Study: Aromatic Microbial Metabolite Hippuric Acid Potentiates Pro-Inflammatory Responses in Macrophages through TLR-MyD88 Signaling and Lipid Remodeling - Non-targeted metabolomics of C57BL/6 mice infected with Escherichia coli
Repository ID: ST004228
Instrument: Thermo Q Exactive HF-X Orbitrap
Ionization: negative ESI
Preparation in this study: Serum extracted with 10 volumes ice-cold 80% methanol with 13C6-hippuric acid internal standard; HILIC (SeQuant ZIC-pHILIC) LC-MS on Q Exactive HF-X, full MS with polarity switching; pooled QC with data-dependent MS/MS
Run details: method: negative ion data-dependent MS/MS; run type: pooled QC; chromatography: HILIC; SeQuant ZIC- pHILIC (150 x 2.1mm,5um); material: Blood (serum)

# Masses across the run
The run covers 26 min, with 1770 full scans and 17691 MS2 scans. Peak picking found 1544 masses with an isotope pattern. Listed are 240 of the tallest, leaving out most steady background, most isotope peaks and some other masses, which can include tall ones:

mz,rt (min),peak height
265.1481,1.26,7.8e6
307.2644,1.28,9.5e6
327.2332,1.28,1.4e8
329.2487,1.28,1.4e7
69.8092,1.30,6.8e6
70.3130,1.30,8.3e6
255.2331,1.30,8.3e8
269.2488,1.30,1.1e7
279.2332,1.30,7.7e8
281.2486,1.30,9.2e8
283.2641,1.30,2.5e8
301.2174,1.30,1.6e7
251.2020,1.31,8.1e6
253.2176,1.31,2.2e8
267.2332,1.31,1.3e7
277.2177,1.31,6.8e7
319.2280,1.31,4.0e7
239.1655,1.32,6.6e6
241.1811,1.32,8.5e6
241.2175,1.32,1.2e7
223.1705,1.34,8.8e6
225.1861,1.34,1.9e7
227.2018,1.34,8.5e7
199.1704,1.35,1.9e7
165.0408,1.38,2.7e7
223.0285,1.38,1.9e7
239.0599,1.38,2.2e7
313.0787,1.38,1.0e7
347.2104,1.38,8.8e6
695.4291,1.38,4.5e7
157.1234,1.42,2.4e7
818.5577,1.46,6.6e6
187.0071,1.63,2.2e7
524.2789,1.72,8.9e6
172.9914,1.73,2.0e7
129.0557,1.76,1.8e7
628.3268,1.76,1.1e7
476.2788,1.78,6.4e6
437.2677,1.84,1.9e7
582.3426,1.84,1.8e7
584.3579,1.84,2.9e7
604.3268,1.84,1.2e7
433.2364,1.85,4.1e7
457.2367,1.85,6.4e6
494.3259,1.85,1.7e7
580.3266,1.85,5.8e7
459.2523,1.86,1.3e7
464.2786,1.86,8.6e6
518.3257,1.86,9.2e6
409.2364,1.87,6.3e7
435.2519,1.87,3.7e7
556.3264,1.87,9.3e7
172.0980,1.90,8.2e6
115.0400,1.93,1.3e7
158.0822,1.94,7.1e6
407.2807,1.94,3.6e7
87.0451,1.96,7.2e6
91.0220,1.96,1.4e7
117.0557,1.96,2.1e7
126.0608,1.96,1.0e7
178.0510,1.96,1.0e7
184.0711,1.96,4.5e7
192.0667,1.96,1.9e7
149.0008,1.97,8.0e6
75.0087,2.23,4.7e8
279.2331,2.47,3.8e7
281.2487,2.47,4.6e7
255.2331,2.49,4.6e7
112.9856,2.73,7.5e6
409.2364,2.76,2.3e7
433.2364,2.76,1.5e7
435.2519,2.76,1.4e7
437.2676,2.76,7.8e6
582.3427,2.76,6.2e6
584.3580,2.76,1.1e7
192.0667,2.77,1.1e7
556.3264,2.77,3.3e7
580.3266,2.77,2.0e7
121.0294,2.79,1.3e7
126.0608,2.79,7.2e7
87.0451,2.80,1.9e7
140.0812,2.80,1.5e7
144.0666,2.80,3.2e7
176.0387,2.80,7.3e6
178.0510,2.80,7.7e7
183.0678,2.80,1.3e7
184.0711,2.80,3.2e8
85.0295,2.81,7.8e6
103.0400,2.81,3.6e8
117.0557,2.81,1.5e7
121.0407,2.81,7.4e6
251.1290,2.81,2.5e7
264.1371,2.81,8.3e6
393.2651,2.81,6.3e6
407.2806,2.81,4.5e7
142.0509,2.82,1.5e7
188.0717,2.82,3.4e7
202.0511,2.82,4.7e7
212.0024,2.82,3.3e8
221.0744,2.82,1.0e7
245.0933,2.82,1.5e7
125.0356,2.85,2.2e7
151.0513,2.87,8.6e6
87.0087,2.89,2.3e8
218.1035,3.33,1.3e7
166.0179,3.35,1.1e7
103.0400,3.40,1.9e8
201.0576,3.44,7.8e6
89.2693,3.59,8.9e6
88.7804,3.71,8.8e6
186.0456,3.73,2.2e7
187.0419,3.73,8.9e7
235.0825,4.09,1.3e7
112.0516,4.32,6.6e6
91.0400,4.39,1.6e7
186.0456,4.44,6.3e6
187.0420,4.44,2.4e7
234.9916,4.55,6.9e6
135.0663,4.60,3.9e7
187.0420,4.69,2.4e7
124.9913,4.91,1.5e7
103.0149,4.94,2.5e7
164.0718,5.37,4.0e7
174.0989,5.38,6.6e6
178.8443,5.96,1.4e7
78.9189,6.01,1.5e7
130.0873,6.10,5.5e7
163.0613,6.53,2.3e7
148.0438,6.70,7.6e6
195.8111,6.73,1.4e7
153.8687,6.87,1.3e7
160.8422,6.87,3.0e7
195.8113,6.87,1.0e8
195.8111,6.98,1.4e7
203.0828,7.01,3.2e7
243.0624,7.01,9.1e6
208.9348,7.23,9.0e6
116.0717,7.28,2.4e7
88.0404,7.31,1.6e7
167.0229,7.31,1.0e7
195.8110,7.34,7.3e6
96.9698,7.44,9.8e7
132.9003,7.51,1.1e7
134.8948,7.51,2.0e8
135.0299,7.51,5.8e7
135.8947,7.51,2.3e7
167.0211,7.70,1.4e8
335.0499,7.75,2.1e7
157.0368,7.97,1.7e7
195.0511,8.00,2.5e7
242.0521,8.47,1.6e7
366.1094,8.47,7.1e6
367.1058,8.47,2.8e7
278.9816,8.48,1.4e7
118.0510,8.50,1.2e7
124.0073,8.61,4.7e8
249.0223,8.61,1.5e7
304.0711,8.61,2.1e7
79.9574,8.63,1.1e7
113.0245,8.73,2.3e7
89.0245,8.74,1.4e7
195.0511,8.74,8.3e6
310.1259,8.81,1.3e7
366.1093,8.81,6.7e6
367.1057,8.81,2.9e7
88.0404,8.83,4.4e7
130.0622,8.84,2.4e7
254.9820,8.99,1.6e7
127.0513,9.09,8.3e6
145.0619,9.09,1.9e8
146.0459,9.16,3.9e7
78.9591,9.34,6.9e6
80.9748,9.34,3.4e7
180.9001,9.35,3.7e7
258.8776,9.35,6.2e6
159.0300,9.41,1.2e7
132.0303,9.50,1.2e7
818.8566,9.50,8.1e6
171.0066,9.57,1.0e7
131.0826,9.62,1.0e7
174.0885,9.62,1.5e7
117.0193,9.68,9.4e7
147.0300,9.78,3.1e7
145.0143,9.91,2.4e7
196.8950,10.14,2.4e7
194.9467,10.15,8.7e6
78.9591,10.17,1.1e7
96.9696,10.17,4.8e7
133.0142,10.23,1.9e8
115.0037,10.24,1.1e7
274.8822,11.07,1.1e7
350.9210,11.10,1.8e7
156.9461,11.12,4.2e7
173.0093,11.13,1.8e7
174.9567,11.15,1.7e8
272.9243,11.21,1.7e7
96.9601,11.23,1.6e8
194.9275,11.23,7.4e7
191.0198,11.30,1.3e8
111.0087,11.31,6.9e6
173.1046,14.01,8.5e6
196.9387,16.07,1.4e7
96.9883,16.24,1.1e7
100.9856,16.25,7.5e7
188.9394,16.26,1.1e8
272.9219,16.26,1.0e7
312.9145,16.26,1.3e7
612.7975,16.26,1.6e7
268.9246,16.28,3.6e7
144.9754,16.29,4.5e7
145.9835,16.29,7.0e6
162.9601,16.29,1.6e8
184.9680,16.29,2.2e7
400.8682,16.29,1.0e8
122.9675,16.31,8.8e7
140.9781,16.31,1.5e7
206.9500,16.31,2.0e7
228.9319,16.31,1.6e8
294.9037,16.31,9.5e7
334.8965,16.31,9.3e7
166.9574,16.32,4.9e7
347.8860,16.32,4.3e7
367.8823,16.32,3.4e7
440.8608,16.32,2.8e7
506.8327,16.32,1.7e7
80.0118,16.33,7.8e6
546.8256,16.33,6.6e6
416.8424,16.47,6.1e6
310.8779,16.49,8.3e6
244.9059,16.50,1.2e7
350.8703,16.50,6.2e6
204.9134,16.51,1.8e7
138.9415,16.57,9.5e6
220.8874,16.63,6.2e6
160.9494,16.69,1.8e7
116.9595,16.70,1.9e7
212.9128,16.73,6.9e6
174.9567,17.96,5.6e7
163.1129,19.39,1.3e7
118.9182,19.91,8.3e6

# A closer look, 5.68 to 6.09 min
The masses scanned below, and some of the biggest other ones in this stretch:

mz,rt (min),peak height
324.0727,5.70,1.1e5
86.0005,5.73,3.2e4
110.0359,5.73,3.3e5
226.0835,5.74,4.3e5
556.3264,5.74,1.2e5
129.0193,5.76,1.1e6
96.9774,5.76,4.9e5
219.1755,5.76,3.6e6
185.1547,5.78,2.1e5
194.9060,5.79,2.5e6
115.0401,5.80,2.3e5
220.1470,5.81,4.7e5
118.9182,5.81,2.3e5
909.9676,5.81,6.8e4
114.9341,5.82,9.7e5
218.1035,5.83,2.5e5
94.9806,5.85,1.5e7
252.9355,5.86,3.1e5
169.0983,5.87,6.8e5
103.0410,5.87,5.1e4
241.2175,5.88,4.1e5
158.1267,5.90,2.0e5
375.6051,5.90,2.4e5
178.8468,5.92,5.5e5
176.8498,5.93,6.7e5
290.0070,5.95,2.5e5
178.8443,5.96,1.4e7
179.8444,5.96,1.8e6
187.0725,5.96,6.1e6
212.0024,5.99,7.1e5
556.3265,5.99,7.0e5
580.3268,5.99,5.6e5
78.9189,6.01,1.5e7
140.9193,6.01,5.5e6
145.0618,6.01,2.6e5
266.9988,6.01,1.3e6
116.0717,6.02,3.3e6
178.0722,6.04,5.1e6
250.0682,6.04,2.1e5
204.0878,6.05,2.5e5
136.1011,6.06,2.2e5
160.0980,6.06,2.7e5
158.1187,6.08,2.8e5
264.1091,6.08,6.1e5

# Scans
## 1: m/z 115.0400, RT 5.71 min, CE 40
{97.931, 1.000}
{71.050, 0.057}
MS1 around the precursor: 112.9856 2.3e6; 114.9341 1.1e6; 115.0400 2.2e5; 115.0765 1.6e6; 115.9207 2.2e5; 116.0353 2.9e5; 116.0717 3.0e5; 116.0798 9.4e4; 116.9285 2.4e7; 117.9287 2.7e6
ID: The ion is C5H7O3-. This scan alone may not settle the call. The spectrum may be mixed.

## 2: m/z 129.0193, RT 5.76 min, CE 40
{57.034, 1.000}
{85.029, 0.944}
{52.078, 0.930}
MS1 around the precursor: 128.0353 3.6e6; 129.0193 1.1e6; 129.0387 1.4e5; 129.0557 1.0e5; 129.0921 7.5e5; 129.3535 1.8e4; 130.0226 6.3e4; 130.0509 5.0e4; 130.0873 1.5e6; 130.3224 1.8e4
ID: Likely formula C5H6O4 ([M-H]-, ion C5H5O4-). (p = 0.91).
Fragment ions:
- 85.029 = C4H5O2- loss of CO2
- 57.034 = C3H5O- loss of C2O3

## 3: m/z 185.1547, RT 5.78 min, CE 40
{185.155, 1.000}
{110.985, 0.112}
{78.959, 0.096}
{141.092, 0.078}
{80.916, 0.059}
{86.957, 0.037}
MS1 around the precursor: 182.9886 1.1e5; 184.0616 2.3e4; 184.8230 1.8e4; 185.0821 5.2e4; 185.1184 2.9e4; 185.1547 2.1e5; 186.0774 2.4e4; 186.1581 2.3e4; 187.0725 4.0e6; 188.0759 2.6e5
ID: Likely formula C11H22O2 ([M-H]-, ion C11H21O2-).

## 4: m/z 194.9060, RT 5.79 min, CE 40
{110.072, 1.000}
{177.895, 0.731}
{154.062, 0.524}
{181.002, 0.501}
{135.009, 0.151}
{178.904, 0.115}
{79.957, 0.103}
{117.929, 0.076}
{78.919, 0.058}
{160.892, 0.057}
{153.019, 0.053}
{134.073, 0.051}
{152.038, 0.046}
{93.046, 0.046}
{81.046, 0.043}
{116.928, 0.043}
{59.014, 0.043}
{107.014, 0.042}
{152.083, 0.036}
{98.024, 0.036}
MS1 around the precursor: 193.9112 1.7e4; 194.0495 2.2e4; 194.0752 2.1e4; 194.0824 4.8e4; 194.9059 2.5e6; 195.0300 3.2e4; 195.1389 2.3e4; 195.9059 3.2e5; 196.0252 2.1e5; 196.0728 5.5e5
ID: No annotation.

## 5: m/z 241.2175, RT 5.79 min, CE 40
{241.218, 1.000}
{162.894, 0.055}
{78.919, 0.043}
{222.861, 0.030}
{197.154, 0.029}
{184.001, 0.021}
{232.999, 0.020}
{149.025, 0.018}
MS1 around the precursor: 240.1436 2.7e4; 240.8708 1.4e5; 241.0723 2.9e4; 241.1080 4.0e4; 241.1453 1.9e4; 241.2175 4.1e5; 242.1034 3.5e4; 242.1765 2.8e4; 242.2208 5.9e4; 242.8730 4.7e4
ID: Likely formula C15H30O2 ([M-H]-, ion C15H29O2-).

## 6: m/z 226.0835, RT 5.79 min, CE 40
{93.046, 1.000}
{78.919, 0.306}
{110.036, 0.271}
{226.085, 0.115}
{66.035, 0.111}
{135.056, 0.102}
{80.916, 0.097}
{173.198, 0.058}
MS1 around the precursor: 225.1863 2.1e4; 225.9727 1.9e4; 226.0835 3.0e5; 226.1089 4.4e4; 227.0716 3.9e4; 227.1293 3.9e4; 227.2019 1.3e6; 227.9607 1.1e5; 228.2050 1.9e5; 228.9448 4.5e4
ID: Tentatively Deoxycytidine, N=c1ccn(C2CC(O)C(CO)O2)c(O)n1 (C9H13N3O4, [M-H]-). (p = 0.68). Likely class: Pyrimidine nucleosides.
Structure candidates for C9H13N3O4 [M-H]-, most likely first:
- Deoxycytidine, N=c1ccn(C2CC(O)C(CO)O2)c(O)n1, p=68%
- O=c1nccc(NC2CC(O)C(CO)O2)[nH]1, p=4%
- not listed, p=28%
Fragment ions:
- 226.085 = precursor
- 135.056 = C7H7N2O- loss of C2H5NO3
- 110.036 = C4H4N3O- loss of C5H8O3
- 93.046 = C5H5N2- loss of C4H7NO4
- 66.035 = C4H4N- loss of C5H8N2O4

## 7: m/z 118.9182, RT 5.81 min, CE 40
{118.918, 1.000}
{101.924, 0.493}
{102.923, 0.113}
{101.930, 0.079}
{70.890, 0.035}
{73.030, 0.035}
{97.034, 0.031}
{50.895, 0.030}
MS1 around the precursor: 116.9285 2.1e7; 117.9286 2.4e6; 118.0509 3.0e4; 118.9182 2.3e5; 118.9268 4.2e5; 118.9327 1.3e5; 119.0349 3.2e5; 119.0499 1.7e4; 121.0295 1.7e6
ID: Likely inorganic or metal-containing ion. (p = 0.80) The spectrum may be mixed.

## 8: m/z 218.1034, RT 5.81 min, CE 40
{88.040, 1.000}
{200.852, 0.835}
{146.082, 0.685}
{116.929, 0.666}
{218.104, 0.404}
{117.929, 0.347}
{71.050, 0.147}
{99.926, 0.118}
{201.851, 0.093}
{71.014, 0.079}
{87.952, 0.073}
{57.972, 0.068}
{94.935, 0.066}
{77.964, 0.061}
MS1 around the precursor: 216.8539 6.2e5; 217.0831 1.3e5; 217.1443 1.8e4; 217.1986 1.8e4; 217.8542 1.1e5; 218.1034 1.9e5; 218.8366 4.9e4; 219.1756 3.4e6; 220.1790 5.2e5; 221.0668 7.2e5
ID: Likely formula C9H17NO5 ([M-H]-, ion C9H16NO5-).

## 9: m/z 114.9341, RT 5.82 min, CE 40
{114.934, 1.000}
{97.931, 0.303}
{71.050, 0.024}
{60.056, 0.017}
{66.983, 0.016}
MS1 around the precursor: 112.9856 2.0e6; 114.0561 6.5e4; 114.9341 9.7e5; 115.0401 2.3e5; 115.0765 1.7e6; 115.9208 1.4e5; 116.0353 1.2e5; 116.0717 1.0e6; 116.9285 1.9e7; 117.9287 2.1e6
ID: Likely inorganic or metal-containing ion. (p = 0.65) The spectrum may be mixed.

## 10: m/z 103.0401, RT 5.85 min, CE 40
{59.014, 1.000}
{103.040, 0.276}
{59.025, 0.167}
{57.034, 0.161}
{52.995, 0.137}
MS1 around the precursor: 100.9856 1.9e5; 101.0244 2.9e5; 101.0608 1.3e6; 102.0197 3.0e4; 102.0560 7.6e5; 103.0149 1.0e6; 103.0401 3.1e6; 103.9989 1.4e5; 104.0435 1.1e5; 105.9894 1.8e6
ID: The ion is C4H7O3-. (p = 1.00).
Fragment ions:
- 103.040 = precursor
- 59.014 = C2H3O2- loss of C2H4O
- 57.034 = C3H5O- loss of CH2O2

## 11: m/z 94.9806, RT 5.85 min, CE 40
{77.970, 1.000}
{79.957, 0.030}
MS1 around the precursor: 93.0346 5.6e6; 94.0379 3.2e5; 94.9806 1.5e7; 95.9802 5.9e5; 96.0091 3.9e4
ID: Likely inorganic or metal-containing ion. (p = 0.65)

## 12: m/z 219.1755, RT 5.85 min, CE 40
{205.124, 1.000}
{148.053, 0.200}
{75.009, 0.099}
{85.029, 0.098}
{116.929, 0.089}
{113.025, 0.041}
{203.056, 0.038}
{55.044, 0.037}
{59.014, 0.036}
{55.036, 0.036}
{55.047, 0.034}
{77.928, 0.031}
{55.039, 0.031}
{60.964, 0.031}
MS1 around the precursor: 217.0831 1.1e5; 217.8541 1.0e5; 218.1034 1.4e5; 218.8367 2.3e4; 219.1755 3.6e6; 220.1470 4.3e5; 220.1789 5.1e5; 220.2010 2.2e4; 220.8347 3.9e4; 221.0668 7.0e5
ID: Best ion formula, uncertain: C15H23O-. Some main peaks are unassigned, so the spectrum may be mixed.

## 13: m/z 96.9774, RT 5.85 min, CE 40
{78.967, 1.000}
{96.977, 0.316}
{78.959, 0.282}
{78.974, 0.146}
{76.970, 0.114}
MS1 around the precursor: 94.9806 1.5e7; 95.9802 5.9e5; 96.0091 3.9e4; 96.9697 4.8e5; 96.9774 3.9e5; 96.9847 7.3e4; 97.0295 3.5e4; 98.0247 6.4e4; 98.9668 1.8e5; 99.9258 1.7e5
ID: Likely inorganic or metal-containing ion. (p = 0.80) The spectrum may be mixed.

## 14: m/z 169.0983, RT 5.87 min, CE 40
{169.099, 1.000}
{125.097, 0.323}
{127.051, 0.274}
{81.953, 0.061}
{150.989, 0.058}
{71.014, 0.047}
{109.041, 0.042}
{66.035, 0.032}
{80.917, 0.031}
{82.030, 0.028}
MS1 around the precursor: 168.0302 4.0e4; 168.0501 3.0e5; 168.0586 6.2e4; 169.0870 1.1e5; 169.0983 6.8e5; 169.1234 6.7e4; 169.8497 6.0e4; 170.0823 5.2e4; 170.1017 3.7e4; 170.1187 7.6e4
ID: The ion is C8H13N2O2-.

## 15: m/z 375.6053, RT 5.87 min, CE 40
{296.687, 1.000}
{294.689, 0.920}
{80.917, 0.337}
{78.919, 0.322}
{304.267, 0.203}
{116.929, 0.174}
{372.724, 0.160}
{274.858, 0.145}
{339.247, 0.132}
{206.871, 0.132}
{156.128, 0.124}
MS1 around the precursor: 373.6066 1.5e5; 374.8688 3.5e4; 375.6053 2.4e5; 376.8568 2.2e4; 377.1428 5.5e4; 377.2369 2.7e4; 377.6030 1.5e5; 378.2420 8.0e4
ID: Likely inorganic or metal-containing ion. (p = 0.80)

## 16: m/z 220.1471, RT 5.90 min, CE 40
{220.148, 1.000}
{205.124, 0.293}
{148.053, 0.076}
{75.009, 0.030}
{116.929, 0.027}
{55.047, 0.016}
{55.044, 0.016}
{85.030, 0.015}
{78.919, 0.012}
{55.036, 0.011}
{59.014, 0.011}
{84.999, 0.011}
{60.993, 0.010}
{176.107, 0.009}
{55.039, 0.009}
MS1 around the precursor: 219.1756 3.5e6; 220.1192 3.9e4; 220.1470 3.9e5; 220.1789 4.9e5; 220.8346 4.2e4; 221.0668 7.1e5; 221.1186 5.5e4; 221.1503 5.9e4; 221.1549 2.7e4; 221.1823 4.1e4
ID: No annotation. The spectrum may be mixed.

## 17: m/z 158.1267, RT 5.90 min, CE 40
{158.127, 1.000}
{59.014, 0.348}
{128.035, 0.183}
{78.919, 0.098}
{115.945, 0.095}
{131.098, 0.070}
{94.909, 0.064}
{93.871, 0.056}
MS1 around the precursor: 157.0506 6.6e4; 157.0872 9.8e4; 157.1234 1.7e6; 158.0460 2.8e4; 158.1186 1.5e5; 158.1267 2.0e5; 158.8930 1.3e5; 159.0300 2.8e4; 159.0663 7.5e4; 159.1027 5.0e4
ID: No confident match or formula. The spectrum may be mixed.

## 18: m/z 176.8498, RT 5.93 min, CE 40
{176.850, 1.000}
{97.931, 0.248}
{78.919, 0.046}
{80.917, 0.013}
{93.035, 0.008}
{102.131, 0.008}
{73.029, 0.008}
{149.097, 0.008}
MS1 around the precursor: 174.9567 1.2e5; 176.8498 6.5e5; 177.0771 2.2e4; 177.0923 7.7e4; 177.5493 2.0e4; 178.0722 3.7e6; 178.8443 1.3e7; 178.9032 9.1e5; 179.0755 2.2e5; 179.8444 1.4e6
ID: Likely inorganic or metal-containing ion. (p = 0.80)

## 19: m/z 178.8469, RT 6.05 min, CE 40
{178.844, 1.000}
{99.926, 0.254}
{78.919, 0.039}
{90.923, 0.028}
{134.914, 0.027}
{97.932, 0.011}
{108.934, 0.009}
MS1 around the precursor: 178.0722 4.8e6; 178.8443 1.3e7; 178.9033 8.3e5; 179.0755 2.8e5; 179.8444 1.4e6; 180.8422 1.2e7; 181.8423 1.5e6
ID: Likely inorganic or metal-containing ion. (p = 0.80)

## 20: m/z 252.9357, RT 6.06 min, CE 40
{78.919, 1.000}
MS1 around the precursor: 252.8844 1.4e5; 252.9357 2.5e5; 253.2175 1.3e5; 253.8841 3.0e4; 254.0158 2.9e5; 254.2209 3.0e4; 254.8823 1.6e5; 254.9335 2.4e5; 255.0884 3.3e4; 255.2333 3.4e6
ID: Likely formula C6H7BrO6 ([M-H]-, ion C6H6BrO6-). (p = 0.77) The spectrum may be mixed.
Structure candidates, most likely first:
- O=C1OC(C(O)(Br)CO)C(O)=C1O as [M-H]-, p=15%
- 2-bromobut-2-enedioic acid, O=C(O)C=C(Br)C(=O)O as [M+CH3COO]-, p=7%
- not listed, p=78%
Fragment ions:
- 78.919 = Br- loss of C6H6O6

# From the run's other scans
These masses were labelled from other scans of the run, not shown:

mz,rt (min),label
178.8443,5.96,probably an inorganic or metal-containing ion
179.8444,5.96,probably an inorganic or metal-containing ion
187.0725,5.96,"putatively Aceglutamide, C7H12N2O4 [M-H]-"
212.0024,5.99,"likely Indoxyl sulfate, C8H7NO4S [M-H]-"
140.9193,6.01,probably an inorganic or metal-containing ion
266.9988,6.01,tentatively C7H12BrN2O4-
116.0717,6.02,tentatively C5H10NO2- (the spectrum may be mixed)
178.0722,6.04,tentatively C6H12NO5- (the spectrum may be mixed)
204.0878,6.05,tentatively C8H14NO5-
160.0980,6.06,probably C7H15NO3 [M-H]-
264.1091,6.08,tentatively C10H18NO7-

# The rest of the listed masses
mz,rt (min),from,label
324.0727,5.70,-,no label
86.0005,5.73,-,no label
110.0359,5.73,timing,probably an in-source fragment of the molecule that gives 226.0835 (tentatively Deoxycytidine)
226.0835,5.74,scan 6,"tentatively Deoxycytidine, C9H13N3O4 [M-H]-"
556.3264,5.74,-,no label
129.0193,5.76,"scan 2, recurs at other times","probably C5H6O4 [M-H]- (perhaps background, or a peak's tail)"
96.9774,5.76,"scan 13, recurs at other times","probably an inorganic or metal-containing ion (perhaps background, or a peak's tail)"
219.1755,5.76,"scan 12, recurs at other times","tentatively C15H23O- (the spectrum may be mixed) (perhaps background, or a peak's tail)"
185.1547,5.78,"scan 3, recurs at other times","probably C11H22O2 [M-H]- (perhaps background, or a peak's tail)"
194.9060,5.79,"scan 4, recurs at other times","no label (perhaps background, or a peak's tail)"
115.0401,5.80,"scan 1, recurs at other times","probably C5H7O3- (the spectrum may be mixed) (perhaps background, or a peak's tail)"
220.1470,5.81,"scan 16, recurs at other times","no label (perhaps background, or a peak's tail)"
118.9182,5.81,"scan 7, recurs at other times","probably an inorganic or metal-containing ion (perhaps background, or a peak's tail)"
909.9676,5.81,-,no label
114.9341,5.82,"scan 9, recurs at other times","probably an inorganic or metal-containing ion (perhaps background, or a peak's tail)"
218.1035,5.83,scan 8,probably C9H17NO5 [M-H]-
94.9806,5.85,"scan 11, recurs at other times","probably an inorganic or metal-containing ion (perhaps background, or a peak's tail)"
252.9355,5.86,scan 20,probably C6H7BrO6 [M-H]- (the spectrum may be mixed)
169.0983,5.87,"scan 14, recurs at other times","probably C8H13N2O2- (perhaps background, or a peak's tail)"
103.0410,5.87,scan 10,C4H7O3-
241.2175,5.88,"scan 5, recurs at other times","probably C15H30O2 [M-H]- (perhaps background, or a peak's tail)"
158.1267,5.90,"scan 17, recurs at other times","no label (perhaps background, or a peak's tail)"
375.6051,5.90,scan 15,probably an inorganic or metal-containing ion
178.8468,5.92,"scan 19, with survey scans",probably an isotope peak of 176.8498
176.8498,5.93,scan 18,probably an inorganic or metal-containing ion
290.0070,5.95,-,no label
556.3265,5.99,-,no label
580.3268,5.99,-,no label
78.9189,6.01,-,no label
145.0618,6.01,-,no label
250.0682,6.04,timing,probably [M+NO3]- of the molecule that gives 187.0725 (putatively Aceglutamide)
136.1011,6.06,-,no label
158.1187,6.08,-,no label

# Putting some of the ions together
- At 5.74 min, 2 masses probably come from one molecule, tentatively Deoxycytidine (C9H13N3O4): 226.0835 [M-H]- and 110.0359 fragment.
- At 5.96 min, 2 masses probably come from one molecule, putatively Aceglutamide (C7H12N2O4): 187.0725 [M-H]- and 250.0682 [M+NO3]-.